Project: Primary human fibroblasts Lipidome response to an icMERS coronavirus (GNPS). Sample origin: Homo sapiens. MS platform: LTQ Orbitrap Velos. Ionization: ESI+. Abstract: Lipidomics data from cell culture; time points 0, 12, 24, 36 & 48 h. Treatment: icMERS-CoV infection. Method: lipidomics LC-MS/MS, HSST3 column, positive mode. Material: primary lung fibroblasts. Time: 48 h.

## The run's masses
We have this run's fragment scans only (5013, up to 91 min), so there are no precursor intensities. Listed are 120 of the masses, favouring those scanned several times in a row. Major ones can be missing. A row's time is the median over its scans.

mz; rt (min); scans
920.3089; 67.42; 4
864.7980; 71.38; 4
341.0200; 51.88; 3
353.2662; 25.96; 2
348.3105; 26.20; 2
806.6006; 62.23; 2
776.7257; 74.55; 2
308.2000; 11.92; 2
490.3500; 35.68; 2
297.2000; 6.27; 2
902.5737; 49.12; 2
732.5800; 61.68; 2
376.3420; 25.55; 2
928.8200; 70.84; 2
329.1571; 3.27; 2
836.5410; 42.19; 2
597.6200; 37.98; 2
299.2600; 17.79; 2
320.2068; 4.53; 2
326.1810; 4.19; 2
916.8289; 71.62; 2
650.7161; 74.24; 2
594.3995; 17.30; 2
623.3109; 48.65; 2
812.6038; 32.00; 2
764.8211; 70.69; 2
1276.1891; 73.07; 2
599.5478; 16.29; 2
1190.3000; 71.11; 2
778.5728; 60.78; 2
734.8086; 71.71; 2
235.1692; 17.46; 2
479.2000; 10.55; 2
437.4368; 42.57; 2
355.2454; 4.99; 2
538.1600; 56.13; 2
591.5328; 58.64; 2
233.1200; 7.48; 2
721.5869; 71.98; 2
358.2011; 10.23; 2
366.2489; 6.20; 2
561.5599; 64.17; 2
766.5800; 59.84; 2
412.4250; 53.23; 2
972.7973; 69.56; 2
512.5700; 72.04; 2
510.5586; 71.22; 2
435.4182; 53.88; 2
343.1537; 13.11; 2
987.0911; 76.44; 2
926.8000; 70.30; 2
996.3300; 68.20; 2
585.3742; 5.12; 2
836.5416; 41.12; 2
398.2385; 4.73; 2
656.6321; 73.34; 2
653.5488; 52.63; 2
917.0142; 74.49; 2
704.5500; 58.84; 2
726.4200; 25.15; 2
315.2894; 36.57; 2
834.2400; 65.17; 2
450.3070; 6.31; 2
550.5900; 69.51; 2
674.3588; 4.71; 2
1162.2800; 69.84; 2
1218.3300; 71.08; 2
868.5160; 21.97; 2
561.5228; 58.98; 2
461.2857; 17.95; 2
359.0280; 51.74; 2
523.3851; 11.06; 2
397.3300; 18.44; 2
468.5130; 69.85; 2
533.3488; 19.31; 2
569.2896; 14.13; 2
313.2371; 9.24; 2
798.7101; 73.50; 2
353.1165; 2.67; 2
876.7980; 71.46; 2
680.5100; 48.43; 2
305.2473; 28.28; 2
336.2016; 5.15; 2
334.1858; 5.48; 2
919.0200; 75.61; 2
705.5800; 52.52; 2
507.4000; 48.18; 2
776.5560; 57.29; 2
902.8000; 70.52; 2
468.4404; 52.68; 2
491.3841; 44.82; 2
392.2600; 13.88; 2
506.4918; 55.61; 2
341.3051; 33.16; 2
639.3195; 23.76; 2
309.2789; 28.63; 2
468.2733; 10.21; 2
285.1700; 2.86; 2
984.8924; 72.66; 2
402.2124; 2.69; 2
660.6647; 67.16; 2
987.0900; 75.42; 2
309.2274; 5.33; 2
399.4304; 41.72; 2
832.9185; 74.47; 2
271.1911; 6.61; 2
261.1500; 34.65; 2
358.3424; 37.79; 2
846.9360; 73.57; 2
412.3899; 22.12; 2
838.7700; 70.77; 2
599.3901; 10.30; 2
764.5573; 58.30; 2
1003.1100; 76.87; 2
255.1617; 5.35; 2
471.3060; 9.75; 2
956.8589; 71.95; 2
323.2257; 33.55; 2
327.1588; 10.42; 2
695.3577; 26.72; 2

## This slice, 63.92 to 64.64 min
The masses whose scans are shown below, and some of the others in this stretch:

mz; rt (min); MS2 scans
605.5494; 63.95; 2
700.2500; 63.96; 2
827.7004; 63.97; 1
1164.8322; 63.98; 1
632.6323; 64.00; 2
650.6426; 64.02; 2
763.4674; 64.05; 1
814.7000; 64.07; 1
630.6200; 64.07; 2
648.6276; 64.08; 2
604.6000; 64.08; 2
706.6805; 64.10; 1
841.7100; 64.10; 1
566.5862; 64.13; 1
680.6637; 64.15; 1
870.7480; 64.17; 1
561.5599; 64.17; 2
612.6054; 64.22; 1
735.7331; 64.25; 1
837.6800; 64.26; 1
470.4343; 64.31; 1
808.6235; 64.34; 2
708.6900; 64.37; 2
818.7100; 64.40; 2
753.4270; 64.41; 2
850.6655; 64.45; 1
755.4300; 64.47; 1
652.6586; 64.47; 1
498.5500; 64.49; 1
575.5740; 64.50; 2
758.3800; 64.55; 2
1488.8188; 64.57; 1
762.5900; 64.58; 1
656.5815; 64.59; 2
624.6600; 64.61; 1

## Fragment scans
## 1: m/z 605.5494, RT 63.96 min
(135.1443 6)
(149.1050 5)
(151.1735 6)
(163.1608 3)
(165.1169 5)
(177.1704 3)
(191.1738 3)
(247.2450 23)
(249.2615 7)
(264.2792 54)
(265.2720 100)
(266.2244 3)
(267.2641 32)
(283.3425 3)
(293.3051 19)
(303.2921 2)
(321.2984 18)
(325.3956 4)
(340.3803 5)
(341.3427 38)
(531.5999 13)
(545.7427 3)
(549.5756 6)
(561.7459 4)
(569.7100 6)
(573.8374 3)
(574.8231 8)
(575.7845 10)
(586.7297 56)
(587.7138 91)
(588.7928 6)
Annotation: Ion formula probably C39H73O4+.

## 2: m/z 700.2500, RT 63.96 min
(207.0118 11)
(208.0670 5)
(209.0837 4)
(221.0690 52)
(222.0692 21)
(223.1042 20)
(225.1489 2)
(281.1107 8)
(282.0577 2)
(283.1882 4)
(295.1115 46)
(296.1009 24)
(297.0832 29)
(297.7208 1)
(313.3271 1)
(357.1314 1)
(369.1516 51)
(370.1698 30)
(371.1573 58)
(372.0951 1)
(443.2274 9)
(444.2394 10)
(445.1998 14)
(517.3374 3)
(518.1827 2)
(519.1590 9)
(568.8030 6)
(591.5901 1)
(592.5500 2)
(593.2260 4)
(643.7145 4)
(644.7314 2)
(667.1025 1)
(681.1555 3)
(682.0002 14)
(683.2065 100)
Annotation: Reads as siloxane background ion. This scan alone may not settle the call. Confidence 0.93.

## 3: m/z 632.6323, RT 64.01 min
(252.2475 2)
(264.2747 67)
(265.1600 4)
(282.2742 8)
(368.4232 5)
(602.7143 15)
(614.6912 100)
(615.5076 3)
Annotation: Composition C42H82NO2+; not identified further. This scan alone may not settle the call. Some main peaks are unassigned, so the spectrum may be mixed.

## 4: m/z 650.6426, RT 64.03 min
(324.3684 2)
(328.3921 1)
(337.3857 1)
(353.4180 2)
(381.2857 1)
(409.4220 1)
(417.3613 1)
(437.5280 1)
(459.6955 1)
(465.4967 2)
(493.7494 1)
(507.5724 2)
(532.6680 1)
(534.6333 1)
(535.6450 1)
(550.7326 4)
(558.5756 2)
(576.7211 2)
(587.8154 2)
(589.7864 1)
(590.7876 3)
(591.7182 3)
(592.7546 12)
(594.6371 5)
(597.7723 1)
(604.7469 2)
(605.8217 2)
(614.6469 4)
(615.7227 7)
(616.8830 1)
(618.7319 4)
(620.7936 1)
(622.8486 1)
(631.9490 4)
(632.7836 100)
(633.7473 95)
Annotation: Ion formula probably C42H84NO3+. This scan alone may not settle the call. Some main peaks are unassigned, so the spectrum may be mixed.

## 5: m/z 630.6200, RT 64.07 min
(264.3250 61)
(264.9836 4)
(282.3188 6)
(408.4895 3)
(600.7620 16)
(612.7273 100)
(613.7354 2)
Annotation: Reads as inorganic or metal-containing ion. Confidence 0.80.

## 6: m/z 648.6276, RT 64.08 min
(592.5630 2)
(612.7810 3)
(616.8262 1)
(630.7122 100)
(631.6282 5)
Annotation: Ion formula probably C42H82NO3+. Some main peaks are unassigned, so the spectrum may be mixed.

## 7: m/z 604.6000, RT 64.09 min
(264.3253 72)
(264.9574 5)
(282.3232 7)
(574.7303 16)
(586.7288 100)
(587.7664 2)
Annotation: Composition C40H78NO2+; not identified further. This scan alone may not settle the call. Some main peaks are unassigned, so the spectrum may be mixed.

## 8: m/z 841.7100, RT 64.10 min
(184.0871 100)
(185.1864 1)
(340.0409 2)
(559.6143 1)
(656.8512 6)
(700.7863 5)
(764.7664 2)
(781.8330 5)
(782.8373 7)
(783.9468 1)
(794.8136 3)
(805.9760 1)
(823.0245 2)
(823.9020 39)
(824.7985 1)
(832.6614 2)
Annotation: C49H98N2O6P+; most likely C49H97N2O6P as [M+H]+. No structure assigned. Confidence 0.84. Likely class: Sphingolipids. This scan alone may not settle the call.

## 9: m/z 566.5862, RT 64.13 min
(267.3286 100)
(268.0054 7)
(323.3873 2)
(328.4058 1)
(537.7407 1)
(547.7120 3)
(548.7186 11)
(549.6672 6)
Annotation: Ion formula probably C37H76NO2+. This scan alone may not settle the call. Some main peaks are unassigned, so the spectrum may be mixed.

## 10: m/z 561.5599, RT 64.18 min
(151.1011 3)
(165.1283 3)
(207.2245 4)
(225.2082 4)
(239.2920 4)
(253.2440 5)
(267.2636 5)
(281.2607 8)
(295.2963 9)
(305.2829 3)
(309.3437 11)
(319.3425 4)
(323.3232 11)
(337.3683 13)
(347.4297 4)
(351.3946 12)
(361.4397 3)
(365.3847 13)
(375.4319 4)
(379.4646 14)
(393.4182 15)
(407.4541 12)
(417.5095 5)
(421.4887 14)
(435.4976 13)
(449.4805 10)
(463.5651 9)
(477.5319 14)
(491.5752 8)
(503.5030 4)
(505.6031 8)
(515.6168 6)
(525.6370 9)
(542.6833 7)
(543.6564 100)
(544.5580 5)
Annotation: Ion formula probably C38H73O2+. This scan alone may not settle the call. Some main peaks are unassigned, so the spectrum may be mixed.

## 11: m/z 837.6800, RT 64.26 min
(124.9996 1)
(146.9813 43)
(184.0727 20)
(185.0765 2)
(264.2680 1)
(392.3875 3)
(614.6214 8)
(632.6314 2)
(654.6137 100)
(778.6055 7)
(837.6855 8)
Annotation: C47H95N2NaO6P+; most likely C47H95N2O6P as [M+Na]+. No structure assigned. Confidence 0.93. Likely class: Sphingolipids.
Peaks:
837.6855 C47H95N2NaO6P+ precursor
778.6055 C44H86NNaO6P+ (loss of C3H9N)
146.9813 C2H5NaO4P+

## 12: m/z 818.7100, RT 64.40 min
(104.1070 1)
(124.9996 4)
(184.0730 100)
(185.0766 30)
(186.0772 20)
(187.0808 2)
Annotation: Ion formula probably C46H97N3O6P+. This scan alone may not settle the call. Confidence 0.61.
Peaks:
184.0730 C5H15NO4P+
124.9996 C2H6O4P+

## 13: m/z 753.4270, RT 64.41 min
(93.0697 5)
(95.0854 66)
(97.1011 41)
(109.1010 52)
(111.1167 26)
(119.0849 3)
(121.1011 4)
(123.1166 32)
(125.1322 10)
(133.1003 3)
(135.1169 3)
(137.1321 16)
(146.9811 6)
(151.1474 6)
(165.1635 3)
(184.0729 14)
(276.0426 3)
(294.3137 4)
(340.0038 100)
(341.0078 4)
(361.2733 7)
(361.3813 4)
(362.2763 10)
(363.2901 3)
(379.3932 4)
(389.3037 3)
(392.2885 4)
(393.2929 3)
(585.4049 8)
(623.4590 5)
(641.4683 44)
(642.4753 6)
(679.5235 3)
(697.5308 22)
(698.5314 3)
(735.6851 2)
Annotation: Small ions: 137.1321 C10H17+, 125.1322 C9H17+, 123.1166 C9H15+, 111.1167 C8H15+, 109.1010 C8H13+, 97.1011 C7H13+, 95.0854 C7H11+, 93.0697 C7H9+.

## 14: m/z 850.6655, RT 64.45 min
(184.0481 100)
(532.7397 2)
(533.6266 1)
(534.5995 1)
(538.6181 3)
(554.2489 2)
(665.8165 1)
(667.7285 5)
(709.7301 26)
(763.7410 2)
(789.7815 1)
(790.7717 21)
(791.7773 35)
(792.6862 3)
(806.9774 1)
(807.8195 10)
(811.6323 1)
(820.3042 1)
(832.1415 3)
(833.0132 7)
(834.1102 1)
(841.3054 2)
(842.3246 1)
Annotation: A weak lead: PC 42:3, C50H94NO8P, [M+H-H2O]+. This scan alone may not settle the call. Confidence 0.69.

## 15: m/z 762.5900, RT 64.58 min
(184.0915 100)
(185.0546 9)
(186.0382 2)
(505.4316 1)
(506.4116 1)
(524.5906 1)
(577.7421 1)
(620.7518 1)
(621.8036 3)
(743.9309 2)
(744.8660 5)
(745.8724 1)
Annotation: Ion formula probably C42H83NO8P+. The selected precursor is its M+2 isotope peak.

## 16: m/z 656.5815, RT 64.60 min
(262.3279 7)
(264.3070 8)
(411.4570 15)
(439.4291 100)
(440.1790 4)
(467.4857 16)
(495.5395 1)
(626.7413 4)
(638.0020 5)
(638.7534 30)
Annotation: Composition C39H78NO6+; not identified further. This scan alone may not settle the call. Some main peaks are unassigned, so the spectrum may be mixed.

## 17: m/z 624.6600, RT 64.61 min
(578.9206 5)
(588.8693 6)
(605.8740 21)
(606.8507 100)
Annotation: Reads as inorganic or metal-containing ion. This scan alone may not settle the call. Confidence 0.78.

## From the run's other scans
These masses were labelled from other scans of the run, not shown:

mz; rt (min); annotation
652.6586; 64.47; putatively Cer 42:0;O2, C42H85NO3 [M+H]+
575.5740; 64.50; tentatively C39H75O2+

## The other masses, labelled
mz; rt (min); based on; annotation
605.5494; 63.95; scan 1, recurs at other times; tentatively C39H73O4+ (perhaps background, or a peak's tail)
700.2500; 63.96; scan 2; probably a siloxane background ion
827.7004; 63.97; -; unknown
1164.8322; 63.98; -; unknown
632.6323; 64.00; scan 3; probably C42H82NO2+ (the spectrum may be mixed)
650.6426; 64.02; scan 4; tentatively C42H84NO3+ (the spectrum may be mixed)
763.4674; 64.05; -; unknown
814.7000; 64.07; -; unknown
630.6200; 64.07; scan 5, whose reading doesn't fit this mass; unknown
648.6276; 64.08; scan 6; tentatively C42H82NO3+ (the spectrum may be mixed)
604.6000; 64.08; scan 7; probably C40H78NO2+ (the spectrum may be mixed)
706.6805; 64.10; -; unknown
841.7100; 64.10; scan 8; probably C49H97N2O6P [M+H]+
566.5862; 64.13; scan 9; tentatively C37H76NO2+ (the spectrum may be mixed)
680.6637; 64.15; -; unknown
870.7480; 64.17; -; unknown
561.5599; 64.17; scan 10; tentatively C38H73O2+ (the spectrum may be mixed)
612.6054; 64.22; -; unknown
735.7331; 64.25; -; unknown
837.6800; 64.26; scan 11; probably C47H95N2O6P [M+Na]+
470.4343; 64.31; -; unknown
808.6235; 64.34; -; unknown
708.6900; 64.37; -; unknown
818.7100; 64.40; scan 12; tentatively C46H97N3O6P+
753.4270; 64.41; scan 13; unknown
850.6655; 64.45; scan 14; tentatively PC 42:3, C50H94NO8P [M+H-H2O]+
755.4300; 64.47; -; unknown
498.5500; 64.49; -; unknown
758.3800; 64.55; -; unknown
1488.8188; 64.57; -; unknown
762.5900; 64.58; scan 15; perhaps an isotope peak of C42H83NO8P+
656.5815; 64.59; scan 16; probably C39H78NO6+ (the spectrum may be mixed)
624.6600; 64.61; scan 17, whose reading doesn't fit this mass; unknown